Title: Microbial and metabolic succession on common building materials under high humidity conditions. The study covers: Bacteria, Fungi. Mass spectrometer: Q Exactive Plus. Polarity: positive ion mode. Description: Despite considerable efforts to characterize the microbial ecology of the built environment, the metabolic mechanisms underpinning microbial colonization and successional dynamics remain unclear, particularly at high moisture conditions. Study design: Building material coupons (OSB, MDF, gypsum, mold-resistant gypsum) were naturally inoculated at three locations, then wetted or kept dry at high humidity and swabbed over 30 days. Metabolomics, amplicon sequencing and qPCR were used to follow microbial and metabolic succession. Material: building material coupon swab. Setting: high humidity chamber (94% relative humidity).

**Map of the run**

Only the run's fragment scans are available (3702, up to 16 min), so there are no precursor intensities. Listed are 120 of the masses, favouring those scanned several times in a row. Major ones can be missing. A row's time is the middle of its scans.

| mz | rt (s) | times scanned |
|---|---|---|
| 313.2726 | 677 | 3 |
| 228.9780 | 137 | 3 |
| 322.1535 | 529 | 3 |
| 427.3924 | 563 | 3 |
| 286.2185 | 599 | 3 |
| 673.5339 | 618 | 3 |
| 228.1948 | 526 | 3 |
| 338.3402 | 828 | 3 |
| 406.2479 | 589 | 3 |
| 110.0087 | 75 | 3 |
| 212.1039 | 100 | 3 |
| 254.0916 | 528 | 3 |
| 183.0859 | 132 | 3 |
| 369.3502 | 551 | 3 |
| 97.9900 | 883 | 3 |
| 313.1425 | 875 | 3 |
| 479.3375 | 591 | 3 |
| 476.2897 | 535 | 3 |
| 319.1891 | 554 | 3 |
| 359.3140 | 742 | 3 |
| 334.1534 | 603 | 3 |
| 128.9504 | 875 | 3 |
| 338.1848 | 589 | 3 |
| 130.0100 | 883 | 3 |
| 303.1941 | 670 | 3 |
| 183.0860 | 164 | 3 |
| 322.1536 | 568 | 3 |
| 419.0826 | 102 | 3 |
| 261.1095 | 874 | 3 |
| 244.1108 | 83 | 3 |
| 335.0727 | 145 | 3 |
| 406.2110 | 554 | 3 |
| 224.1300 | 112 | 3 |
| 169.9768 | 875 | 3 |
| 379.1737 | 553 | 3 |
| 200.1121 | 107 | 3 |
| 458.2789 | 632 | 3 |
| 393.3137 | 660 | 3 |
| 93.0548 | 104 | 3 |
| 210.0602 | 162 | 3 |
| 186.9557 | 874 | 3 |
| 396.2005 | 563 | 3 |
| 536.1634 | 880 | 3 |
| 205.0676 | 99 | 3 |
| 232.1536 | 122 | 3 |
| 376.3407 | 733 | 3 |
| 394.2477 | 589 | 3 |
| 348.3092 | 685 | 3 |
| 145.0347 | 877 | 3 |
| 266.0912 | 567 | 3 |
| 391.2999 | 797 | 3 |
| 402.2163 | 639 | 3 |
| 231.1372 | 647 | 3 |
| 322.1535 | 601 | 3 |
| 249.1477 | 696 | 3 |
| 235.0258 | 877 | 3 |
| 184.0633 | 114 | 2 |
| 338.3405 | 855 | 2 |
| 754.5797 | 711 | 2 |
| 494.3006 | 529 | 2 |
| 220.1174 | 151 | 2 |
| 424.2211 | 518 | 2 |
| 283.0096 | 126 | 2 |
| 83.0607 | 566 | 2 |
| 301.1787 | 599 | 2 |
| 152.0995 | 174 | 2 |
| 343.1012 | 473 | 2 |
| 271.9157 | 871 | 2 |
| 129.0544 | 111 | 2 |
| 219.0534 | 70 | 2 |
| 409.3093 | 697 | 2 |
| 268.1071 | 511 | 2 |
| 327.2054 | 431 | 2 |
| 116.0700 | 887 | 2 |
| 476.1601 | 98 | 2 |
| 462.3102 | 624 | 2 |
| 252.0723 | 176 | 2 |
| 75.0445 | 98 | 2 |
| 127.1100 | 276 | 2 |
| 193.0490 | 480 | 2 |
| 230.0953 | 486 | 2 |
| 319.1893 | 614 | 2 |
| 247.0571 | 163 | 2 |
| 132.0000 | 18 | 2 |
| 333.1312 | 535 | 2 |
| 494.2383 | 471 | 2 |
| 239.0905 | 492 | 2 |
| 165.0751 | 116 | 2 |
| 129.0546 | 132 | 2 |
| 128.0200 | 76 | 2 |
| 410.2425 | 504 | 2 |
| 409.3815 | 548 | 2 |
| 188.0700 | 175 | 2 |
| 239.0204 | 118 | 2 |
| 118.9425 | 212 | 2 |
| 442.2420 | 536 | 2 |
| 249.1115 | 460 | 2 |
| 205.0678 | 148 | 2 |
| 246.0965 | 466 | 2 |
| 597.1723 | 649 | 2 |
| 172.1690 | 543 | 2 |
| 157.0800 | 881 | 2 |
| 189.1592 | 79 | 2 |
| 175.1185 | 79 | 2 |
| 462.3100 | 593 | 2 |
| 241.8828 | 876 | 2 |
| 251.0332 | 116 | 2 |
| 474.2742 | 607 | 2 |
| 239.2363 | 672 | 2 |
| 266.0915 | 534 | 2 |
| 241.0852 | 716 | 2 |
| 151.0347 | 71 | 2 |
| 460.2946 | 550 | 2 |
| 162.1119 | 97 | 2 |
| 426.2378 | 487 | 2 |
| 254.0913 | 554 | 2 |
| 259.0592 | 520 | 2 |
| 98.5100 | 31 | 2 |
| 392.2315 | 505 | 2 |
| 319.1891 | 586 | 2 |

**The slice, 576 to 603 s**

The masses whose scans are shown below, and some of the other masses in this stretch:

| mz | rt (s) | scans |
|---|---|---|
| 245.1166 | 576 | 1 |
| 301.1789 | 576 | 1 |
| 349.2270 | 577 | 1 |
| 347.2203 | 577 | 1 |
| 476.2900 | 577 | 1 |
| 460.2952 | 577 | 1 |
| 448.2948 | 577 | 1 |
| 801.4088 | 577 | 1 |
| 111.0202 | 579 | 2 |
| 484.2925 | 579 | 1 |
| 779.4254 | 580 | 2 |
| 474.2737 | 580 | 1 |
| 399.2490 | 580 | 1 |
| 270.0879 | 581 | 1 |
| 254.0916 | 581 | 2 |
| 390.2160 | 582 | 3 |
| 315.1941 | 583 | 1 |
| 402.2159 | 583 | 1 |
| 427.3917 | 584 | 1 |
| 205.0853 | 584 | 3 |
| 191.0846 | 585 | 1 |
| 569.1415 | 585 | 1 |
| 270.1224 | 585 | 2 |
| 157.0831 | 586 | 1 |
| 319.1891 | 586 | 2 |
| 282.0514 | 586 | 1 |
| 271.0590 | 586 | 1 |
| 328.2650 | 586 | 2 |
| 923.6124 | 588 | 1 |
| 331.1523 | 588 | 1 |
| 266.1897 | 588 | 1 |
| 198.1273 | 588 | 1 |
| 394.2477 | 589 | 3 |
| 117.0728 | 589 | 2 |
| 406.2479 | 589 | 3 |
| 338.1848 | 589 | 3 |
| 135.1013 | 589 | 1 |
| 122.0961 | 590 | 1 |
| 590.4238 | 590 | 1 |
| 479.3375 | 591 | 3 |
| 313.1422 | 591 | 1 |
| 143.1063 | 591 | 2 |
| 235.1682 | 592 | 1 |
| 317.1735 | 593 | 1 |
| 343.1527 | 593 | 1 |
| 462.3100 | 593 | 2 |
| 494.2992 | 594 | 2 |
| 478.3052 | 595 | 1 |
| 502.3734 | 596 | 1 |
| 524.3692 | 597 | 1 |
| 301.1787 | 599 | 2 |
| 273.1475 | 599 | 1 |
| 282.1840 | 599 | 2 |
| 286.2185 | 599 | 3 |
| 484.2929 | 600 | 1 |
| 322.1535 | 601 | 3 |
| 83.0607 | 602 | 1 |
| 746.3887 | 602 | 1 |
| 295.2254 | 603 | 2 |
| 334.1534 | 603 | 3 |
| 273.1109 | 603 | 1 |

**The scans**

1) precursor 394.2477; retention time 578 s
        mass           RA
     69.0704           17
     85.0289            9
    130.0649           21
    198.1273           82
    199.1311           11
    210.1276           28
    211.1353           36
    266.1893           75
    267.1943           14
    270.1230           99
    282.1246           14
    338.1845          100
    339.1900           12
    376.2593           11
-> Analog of echinulin (C=CC(C)(C)c1[nH]c2c(CC=C(C)C)cc(CC=C(C)C)cc2c1CC1NC(=O)C(C)NC1=O); mass difference -68.0626, -C5H8. That gives C24H31N3O2 ([M+H]+). The formula is firmer than the structure.
Peak formulas, by exact mass: m/z 130.0649 C9H8N+ | m/z 198.1273 C14H16N+ | m/z 210.1276 C15H16N+ | m/z 211.1353 C15H17N+• | m/z 266.1893 C19H24N+ | m/z 270.1230 C15H16N3O2+ | m/z 282.1246 C16H16N3O2+ | m/z 338.1845 C20H24N3O2+ (loss of C4H8)

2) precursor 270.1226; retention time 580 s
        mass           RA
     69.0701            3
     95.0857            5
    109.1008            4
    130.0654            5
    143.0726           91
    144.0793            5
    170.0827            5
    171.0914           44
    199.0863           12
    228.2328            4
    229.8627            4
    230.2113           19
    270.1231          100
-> Composition C15H16N3O2+; not identified further. Confidence 0.99.
Peak formulas, by exact mass: m/z 95.0857 C7H11+ | m/z 130.0654 C9H8N+ | m/z 143.0726 C10H9N+• | m/z 171.0914 C11H11N2+ (loss of C4H5NO2) | m/z 199.0863 C12H11N2O+ (loss of C3H5NO) | m/z 270.1231 C15H16N3O2+ (precursor)

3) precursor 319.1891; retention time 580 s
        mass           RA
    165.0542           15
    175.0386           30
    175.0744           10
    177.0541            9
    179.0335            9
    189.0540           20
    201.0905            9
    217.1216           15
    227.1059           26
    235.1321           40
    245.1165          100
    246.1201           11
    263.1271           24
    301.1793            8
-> Likely formula C19H26O4 ([M+H]+, ion C19H27O4+). Confidence 0.75.
Peak formulas, by exact mass: m/z 165.0542 C9H9O3+ | m/z 175.0386 C10H7O3+ | m/z 175.0744 C11H11O2+ | m/z 177.0541 C10H9O3+ | m/z 179.0335 C9H7O4+ | m/z 189.0540 C11H9O3+ | m/z 201.0905 C13H13O2+ | m/z 217.1216 C14H17O2+ | m/z 235.1321 C14H19O3+ (loss of C5H8O) | m/z 245.1165 C15H17O3+ (loss of C4H10O) | m/z 263.1271 C15H19O4+ (loss of C4H8) | m/z 301.1793 C19H25O3+ (loss of H2O)

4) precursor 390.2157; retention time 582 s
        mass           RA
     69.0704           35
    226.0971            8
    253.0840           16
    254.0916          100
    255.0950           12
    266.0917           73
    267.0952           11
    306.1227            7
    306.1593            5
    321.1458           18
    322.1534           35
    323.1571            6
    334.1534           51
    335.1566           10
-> Likely formula C24H27N3O2 ([M+H]+, ion C24H28N3O2+). Confidence 1.00. Likely class: Indoles and derivatives.
Ranked candidates for C24H27N3O2 [M+H]+: 0.12 C=CC(C)(C)c1[nH]c2c(CC=C(C)C)cccc2c1C=c1nc(O)c(=C)[nH]c1=O | 0.10 C=CC(C)(C)c1[nH]c2cc(CC=C(C)C)ccc2c1C=c1nc(O)c(=C)nc1O | 0.07 C=CC(C)(C)c1[nH]c2ccc(CC=C(C)C)cc2c1C=c1nc(O)c(=C)[nH]c1=O | 0.71 none of these
Peak formulas, by exact mass: m/z 69.0704 C5H9+ | m/z 226.0971 C13H12N3O+ | m/z 253.0840 C14H11N3O2+• | m/z 254.0916 C14H12N3O2+ | m/z 266.0917 C15H12N3O2+ | m/z 306.1227 C18H16N3O2+ (loss of C6H12) | m/z 306.1593 C19H20N3O+ (loss of C5H8O) | m/z 321.1458 C19H19N3O2+• | m/z 322.1534 C19H20N3O2+ (loss of C5H8) | m/z 334.1534 C20H20N3O2+ (loss of C4H8)

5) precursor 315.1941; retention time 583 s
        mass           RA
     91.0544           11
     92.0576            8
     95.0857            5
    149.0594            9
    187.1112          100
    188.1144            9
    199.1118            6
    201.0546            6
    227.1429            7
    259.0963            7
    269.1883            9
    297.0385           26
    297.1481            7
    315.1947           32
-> Tentative: 1,4a-dimethyl-9-oxo-7-propan-2-yl-3,4,10,10a-tetrahydro-2H-phenanthrene-1-carboxylic acid (C20H26O3, [M+H]+), CC(C)c1ccc2c(c1)C(=O)CC1C(C)(C(=O)O)CCCC21C, or a close isomer. Belongs to Lipids and lipid-like molecules > Prenol lipids.
Peak formulas, by exact mass: m/z 187.1112 C13H15O+ | m/z 199.1118 C14H15O+ | m/z 227.1429 C16H19O+ (loss of C4H8O2) | m/z 269.1883 C19H25O+ (loss of CH2O2) | m/z 315.1947 C20H27O3+ (precursor)

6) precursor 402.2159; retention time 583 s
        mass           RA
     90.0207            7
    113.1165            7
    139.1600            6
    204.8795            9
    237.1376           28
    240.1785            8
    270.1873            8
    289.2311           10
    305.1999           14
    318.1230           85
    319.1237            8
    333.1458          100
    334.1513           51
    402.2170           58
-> Likely formula C25H27N3O2 ([M+H]+, ion C25H28N3O2+). Confidence 0.93.
Peak formulas, by exact mass: m/z 237.1376 C16H17N2+ | m/z 305.1999 C21H25N2+ (loss of C4H3NO2) | m/z 318.1230 C19H16N3O2+ (loss of C6H12) | m/z 333.1458 C20H19N3O2+• | m/z 402.2170 C25H28N3O2+ (precursor)

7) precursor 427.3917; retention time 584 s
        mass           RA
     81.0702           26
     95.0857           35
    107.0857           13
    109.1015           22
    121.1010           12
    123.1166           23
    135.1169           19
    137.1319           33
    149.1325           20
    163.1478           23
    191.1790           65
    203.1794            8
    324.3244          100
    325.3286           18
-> Tentative composition C30H51O+. Another ion of the same compound would help confirm this. Confidence 0.85.
Peak formulas, by exact mass: m/z 81.0702 C6H9+ | m/z 95.0857 C7H11+ | m/z 107.0857 C8H11+ | m/z 109.1015 C8H13+ | m/z 121.1010 C9H13+ | m/z 123.1166 C9H15+ | m/z 135.1169 C10H15+ | m/z 137.1319 C10H17+ | m/z 149.1325 C11H17+ | m/z 163.1478 C12H19+ | m/z 191.1790 C14H23+ | m/z 203.1794 C15H23+

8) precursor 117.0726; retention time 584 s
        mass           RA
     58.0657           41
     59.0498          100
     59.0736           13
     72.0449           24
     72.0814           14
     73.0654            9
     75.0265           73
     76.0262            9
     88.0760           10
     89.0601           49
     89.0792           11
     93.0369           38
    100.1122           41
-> Neutral losses: C3H6 to 75.0265. No formula scored well. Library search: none.

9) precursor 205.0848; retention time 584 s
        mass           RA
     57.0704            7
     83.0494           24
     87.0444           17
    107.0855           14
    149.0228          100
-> Composition C12H13O3+; not identified further. Confidence 1.00.
Peak formulas, by exact mass: m/z 57.0704 C4H9+ | m/z 83.0494 C5H7O+ | m/z 87.0444 C4H7O2+ | m/z 107.0855 C8H11+ (loss of C4H2O3) | m/z 149.0228 C8H5O3+ (loss of C4H8)

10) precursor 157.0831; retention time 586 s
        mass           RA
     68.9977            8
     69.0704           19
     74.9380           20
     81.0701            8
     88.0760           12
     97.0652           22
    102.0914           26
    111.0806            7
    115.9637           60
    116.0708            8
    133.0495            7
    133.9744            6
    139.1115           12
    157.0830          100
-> Tentative composition C6H14NaO3+. Another ion of the same compound would help confirm this.

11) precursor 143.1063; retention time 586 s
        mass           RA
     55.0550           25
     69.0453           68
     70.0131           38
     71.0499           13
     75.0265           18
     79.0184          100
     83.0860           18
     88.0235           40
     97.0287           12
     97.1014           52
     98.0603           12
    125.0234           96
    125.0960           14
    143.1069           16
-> Likely formula C8H14O2 ([M+H]+, ion C8H15O2+). Much of the strong signal is not assigned to this ion.

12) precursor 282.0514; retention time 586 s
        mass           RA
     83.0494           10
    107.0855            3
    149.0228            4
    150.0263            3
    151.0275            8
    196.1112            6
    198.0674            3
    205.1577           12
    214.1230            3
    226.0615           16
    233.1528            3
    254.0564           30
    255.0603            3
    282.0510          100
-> Neutral losses: CO to 254.0564. Low-mass fragments fit 107.0855 C8H11+, 83.0494 C5H7O+. No formula scored well. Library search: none.

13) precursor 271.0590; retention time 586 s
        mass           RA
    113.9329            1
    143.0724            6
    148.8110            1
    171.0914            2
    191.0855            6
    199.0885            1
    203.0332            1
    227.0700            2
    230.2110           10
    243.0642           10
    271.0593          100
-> Neutral losses: CO to 243.0642, CO2 to 227.0700. No formula scored well. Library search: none.

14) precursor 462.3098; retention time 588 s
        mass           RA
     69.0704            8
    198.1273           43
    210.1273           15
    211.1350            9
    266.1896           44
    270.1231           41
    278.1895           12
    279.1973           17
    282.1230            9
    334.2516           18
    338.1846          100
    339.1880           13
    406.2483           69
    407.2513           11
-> Level 2: echinulin | C29H39N3O2 | [M+H]+ | C=CC(C)(C)c1[nH]c2c(CC=C(C)C)cc(CC=C(C)C)cc2c1CC1NC(=O)C(C)NC1=O. (Organic acids and derivatives > Carboxylic acids and derivatives).
Peak formulas, by exact mass: m/z 198.1273 C14H16N+ | m/z 210.1273 C15H16N+ | m/z 266.1896 C19H24N+ | m/z 270.1231 C15H16N3O2+ | m/z 278.1895 C20H24N+ | m/z 279.1973 C20H25N+• | m/z 282.1230 C16H16N3O2+ | m/z 334.2516 C24H32N+ | m/z 338.1846 C20H24N3O2+ | m/z 406.2483 C25H32N3O2+ (loss of C4H8)

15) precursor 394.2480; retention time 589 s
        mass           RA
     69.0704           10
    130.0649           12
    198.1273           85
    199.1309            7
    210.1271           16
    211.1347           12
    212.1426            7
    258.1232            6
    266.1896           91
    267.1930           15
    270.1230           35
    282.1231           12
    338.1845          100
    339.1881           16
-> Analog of echinulin (C=CC(C)(C)c1[nH]c2c(CC=C(C)C)cc(CC=C(C)C)cc2c1CC1NC(=O)C(C)NC1=O); mass difference -68.0626, -C5H8. Formula C24H31N3O2, [M+H]+. Probably a prenyl unit removed; the site is not known. The link is tentative.
Peak formulas, by exact mass: m/z 130.0649 C9H8N+ | m/z 198.1273 C14H16N+ | m/z 210.1271 C15H16N+ | m/z 211.1347 C15H17N+• | m/z 212.1426 C15H18N+ | m/z 258.1232 C14H16N3O2+ | m/z 266.1896 C19H24N+ | m/z 270.1230 C15H16N3O2+ | m/z 282.1231 C16H16N3O2+ | m/z 338.1845 C20H24N3O2+ (loss of C4H8)

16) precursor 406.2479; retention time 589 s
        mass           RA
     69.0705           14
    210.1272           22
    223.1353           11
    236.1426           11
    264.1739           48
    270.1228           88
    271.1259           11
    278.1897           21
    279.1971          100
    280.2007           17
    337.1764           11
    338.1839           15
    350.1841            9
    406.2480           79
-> Likely formula C25H31N3O2 ([M+H]+, ion C25H32N3O2+). Confidence 0.99. Likely class: Carboxylic acids and derivatives.
Peak formulas, by exact mass: m/z 69.0705 C5H9+ | m/z 210.1272 C15H16N+ | m/z 223.1353 C16H17N+• | m/z 236.1426 C17H18N+ | m/z 264.1739 C19H22N+ | m/z 270.1228 C15H16N3O2+ | m/z 278.1897 C20H24N+ | m/z 279.1971 C20H25N+• | m/z 337.1764 C20H23N3O2+• | m/z 350.1841 C21H24N3O2+ (loss of C4H8) | m/z 406.2480 C25H32N3O2+ (precursor)

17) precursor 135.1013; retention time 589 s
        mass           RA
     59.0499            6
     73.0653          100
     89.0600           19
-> Likely 2-(2-Ethoxyethoxy)ethanol, CCOCCOCCO (C6H14O3, [M+H]+). Confidence 0.80. Likely class: Organooxygen compounds.
Ranked candidates for C6H14O3 [M+H]+: 0.80 2-(2-Ethoxyethoxy)ethanol, CCOCCOCCO | 0.20 none of these
Peak formulas, by exact mass: m/z 59.0499 C3H7O+ (loss of C3H8O2) | m/z 73.0653 C4H9O+ (loss of C2H6O2) | m/z 89.0600 C4H9O2+ (loss of C2H6O)

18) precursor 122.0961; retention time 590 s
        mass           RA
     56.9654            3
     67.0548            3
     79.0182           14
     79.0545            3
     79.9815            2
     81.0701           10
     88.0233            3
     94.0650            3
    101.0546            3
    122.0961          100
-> Composition C8H12N+; not identified further.

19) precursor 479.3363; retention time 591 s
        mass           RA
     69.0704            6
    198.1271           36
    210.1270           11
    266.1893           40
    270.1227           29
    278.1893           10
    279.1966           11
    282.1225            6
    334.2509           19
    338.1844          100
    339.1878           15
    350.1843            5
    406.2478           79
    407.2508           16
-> Elutes with scan 14, and together they fit one molecule, C29H39N3O2, as [M+H]+ there and [M+NH4]+ here. So this ion is probably C29H43N4O2+.
Ranked candidates for C29H39N3O2 [M+NH4]+: 0.16 echinulin, C=CC(C)(C)c1[nH]c2c(CC=C(C)C)cc(CC=C(C)C)cc2c1CC1N=C(O)C(C)N=C1O | 0.84 none of these
Peak formulas, by exact mass: m/z 69.0704 C5H9+ | m/z 198.1271 C14H16N+ | m/z 210.1270 C15H16N+ | m/z 266.1893 C19H24N+ | m/z 270.1227 C15H16N3O2+ | m/z 278.1893 C20H24N+ | m/z 279.1966 C20H25N+• | m/z 282.1225 C16H16N3O2+ | m/z 334.2509 C24H32N+ | m/z 338.1844 C20H24N3O2+ | m/z 350.1843 C21H24N3O2+ | m/z 406.2478 C25H32N3O2+ (loss of C4H11N)

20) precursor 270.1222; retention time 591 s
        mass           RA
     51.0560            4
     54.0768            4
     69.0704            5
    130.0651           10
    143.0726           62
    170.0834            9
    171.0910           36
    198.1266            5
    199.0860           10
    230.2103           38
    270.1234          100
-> Likely formula C15H15N3O2 ([M+H]+, ion C15H16N3O2+). Confidence 0.96.
Ranked candidates for C15H15N3O2 [M+H]+: 0.25 CC1NC(=O)C2Cc3c([nH]c4ccccc34)CN2C1=O | 0.75 none of these
Peak formulas, by exact mass: m/z 69.0704 C5H9+ | m/z 130.0651 C9H8N+ | m/z 143.0726 C10H9N+• | m/z 170.0834 C11H10N2+• | m/z 171.0910 C11H11N2+ (loss of C4H5NO2) | m/z 198.1266 C14H16N+ (loss of CN2O2) | m/z 199.0860 C12H11N2O+ (loss of C3H5NO) | m/z 270.1234 C15H16N3O2+ (precursor)

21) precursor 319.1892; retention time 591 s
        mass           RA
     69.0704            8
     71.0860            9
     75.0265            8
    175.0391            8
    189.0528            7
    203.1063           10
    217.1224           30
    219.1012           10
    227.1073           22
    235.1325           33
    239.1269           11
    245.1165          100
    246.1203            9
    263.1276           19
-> Likely formula C19H26O4 ([M+H]+, ion C19H27O4+). Confidence 0.74.
Peak formulas, by exact mass: m/z 69.0704 C5H9+ | m/z 71.0860 C5H11+ | m/z 175.0391 C10H7O3+ | m/z 203.1063 C13H15O2+ | m/z 217.1224 C14H17O2+ | m/z 219.1012 C13H15O3+ | m/z 235.1325 C14H19O3+ (loss of C5H8O) | m/z 239.1269 C13H19O4+ (loss of C6H8) | m/z 245.1165 C15H17O3+ (loss of C4H10O) | m/z 263.1276 C15H19O4+ (loss of C4H8)

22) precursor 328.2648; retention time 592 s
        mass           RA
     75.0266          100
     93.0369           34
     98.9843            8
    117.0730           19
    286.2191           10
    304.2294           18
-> Neutral losses: C3H6 to 286.2191. Ranked ion formulas (unconfirmed): C19H38NOS+ 0.16. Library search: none.

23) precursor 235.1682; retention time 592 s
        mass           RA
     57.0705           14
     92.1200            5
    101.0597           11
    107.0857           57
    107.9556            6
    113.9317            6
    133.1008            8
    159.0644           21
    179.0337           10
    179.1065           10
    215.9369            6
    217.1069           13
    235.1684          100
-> Likely formula C15H22O2 ([M+H]+, ion C15H23O2+). Confidence 0.95. Likely class: Benzene and substituted derivatives.
Ranked candidates for C15H22O2 [M+H]+: 0.30 3,5-Ditert-butyl-4-hydroxybenzaldehyde, CC(C)(C)c1cc(C=O)cc(C(C)(C)C)c1O | 0.07 3,5-Di-tert-butylsalicylaldehyde, CC(C)(C)c1cc(C=O)c(O)c(C(C)(C)C)c1 | 0.63 none of these
Peak formulas, by exact mass: m/z 57.0705 C4H9+ | m/z 101.0597 C5H9O2+ | m/z 107.0857 C8H11+ | m/z 133.1008 C10H13+ | m/z 179.1065 C11H15O2+ (loss of C4H8) | m/z 235.1684 C15H23O2+ (precursor)

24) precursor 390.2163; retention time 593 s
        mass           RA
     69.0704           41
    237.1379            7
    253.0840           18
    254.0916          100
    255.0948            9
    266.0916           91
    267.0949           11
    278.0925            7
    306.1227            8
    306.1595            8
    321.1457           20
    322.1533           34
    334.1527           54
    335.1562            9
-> Likely formula C24H27N3O2 ([M+H]+, ion C24H28N3O2+). Confidence 1.00. Likely class: Indoles and derivatives.
Ranked candidates for C24H27N3O2 [M+H]+: 0.12 C=CC(C)(C)c1[nH]c2c(CC=C(C)C)cccc2c1C=c1nc(O)c(=C)[nH]c1=O | 0.10 C=CC(C)(C)c1[nH]c2cc(CC=C(C)C)ccc2c1C=c1nc(O)c(=C)nc1O | 0.07 C=CC(C)(C)c1[nH]c2ccc(CC=C(C)C)cc2c1C=c1nc(O)c(=C)[nH]c1=O | 0.71 none of these
Peak formulas, by exact mass: m/z 69.0704 C5H9+ | m/z 237.1379 C16H17N2+ | m/z 253.0840 C14H11N3O2+• | m/z 254.0916 C14H12N3O2+ | m/z 266.0916 C15H12N3O2+ | m/z 278.0925 C16H12N3O2+ | m/z 306.1227 C18H16N3O2+ (loss of C6H12) | m/z 306.1595 C19H20N3O+ (loss of C5H8O) | m/z 321.1457 C19H19N3O2+• | m/z 322.1533 C19H20N3O2+ (loss of C5H8)

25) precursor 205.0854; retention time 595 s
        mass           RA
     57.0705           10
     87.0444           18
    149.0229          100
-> Composition C12H13O3+; not identified further. Confidence 1.00.
Peak formulas, by exact mass: m/z 57.0705 C4H9+ | m/z 87.0444 C4H7O2+ | m/z 149.0229 C8H5O3+ (loss of C4H8)

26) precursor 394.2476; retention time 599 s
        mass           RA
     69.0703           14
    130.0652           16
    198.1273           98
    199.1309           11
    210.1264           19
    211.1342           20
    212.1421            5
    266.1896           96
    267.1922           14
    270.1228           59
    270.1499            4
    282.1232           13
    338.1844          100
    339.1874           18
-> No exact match. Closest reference: echinulin, C=CC(C)(C)c1[nH]c2c(CC=C(C)C)cc(CC=C(C)C)cc2c1CC1NC(=O)C(C)NC1=O ([M+H]+ 462.3115), shifted by -68.0626 (-C5H8). So [M+H]+ of C24H31N3O2. The link is tentative.
Peak formulas, by exact mass: m/z 130.0652 C9H8N+ | m/z 198.1273 C14H16N+ | m/z 210.1264 C15H16N+ | m/z 211.1342 C15H17N+• | m/z 212.1421 C15H18N+ | m/z 266.1896 C19H24N+ | m/z 270.1228 C15H16N3O2+ | m/z 282.1232 C16H16N3O2+ | m/z 338.1844 C20H24N3O2+ (loss of C4H8)

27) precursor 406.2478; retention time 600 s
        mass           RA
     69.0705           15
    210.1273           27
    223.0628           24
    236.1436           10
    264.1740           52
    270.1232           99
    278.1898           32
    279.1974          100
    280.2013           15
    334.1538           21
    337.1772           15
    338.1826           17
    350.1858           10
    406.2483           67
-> Likely formula C25H31N3O2 ([M+H]+, ion C25H32N3O2+). Confidence 0.98. Likely class: Carboxylic acids and derivatives.
Peak formulas, by exact mass: m/z 69.0705 C5H9+ | m/z 210.1273 C15H16N+ | m/z 223.0628 C14H9NO2+• | m/z 236.1436 C17H18N+ | m/z 264.1740 C19H22N+ | m/z 270.1232 C15H16N3O2+ | m/z 278.1898 C20H24N+ | m/z 279.1974 C20H25N+• | m/z 334.1538 C20H20N3O2+ (loss of C5H12) | m/z 337.1772 C20H23N3O2+• | m/z 350.1858 C21H24N3O2+ (loss of C4H8) | m/z 406.2483 C25H32N3O2+ (precursor)

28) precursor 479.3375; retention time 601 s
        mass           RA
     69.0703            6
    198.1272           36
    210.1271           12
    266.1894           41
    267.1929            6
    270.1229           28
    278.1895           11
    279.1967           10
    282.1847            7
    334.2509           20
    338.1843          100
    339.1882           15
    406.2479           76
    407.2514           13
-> This mass peaks at the same time as that of scan 14, and together they fit one molecule, C29H39N3O2, as [M+H]+ there and [M+NH4]+ here. The ion is then C29H43N4O2+.
Ranked candidates for C29H39N3O2 [M+NH4]+: 0.16 echinulin, C=CC(C)(C)c1[nH]c2c(CC=C(C)C)cc(CC=C(C)C)cc2c1CC1N=C(O)C(C)N=C1O | 0.84 none of these
Peak formulas, by exact mass: m/z 69.0703 C5H9+ | m/z 198.1272 C14H16N+ | m/z 210.1271 C15H16N+ | m/z 266.1894 C19H24N+ | m/z 270.1229 C15H16N3O2+ | m/z 278.1895 C20H24N+ | m/z 279.1967 C20H25N+• | m/z 282.1847 C19H24NO+ | m/z 334.2509 C24H32N+ | m/z 338.1843 C20H24N3O2+ | m/z 406.2479 C25H32N3O2+ (loss of C4H11N)

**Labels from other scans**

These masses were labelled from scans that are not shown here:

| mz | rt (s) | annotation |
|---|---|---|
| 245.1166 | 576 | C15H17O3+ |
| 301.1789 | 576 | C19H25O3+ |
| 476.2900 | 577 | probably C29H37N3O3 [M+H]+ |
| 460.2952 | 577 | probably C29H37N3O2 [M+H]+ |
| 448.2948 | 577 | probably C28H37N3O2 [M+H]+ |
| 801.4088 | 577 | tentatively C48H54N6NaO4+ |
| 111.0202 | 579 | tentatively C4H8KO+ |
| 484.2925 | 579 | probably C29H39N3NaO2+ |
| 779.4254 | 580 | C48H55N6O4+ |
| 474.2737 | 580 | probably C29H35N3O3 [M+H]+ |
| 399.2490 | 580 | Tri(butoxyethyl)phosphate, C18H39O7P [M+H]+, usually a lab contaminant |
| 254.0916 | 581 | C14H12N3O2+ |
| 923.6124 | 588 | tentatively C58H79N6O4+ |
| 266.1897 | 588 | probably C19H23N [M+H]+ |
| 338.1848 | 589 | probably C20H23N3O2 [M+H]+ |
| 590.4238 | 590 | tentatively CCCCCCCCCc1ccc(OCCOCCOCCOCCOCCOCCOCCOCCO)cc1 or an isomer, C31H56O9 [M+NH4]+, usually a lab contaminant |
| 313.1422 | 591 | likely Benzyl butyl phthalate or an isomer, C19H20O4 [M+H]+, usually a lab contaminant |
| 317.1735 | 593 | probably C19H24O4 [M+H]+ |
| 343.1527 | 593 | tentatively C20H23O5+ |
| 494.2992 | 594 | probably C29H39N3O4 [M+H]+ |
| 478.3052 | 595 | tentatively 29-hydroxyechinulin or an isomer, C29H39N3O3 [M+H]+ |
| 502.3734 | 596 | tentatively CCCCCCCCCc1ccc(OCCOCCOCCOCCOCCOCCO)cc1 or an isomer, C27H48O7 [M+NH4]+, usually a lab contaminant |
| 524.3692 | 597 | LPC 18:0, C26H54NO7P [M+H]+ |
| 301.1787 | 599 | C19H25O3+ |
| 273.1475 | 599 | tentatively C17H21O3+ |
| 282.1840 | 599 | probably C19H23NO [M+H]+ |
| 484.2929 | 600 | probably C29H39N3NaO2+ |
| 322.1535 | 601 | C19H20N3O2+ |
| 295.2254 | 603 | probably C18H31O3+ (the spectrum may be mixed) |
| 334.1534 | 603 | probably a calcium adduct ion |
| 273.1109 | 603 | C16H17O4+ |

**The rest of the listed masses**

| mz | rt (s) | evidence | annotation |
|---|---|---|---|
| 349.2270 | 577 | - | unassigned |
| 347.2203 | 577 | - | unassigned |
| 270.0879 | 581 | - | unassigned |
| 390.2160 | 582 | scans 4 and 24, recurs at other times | probably C24H27N3O2 [M+H]+ (perhaps background, or a peak's tail) |
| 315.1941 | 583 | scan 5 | tentatively 1,4a-dimethyl-9-oxo-7-propan-2-yl-3,4,10,10a-tetrahydro-2H-phenanthrene-1-carboxylic acid or an isomer, C20H26O3 [M+H]+ |
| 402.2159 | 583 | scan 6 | probably C25H27N3O2 [M+H]+ |
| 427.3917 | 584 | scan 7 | tentatively C30H51O+ |
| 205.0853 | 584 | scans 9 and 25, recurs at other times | C12H13O3+ (perhaps background, or a peak's tail) |
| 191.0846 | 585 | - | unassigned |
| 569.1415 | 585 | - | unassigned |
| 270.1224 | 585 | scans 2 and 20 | probably C15H15N3O2 [M+H]+ |
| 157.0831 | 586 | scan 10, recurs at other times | tentatively C6H14NaO3+ (perhaps background, or a peak's tail) |
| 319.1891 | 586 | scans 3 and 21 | probably C19H26O4 [M+H]+ |
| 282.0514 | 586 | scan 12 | unassigned |
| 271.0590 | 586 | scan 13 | unassigned |
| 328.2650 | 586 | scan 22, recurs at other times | unassigned (perhaps background, or a peak's tail) |
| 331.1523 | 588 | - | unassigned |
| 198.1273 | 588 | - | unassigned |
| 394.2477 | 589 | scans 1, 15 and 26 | probably C24H31N3O2 [M+H]+ |
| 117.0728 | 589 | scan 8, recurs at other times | unassigned (perhaps background, or a peak's tail) |
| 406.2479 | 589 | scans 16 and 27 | probably C25H31N3O2 [M+H]+ |
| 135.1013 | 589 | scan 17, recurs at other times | likely 2-(2-Ethoxyethoxy)ethanol, C6H14O3 [M+H]+, usually a lab contaminant (perhaps background, or a peak's tail) |
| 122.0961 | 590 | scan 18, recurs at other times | probably C8H12N+ (perhaps background, or a peak's tail) |
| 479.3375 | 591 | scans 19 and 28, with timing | probably [M+NH4]+ of the molecule that gives 462.3100 (putatively echinulin) |
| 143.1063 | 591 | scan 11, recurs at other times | probably C8H14O2 [M+H]+ (the spectrum may be mixed) (perhaps background, or a peak's tail) |
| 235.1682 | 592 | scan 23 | probably C15H22O2 [M+H]+ |
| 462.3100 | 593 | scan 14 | putatively echinulin, C29H39N3O2 [M+H]+ |
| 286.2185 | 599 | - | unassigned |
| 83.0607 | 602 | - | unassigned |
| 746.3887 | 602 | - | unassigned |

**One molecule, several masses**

- At 593 s, 2 masses probably come from one molecule, putatively echinulin (C29H39N3O2): 462.3100 [M+H]+ and 479.3375 [M+NH4]+.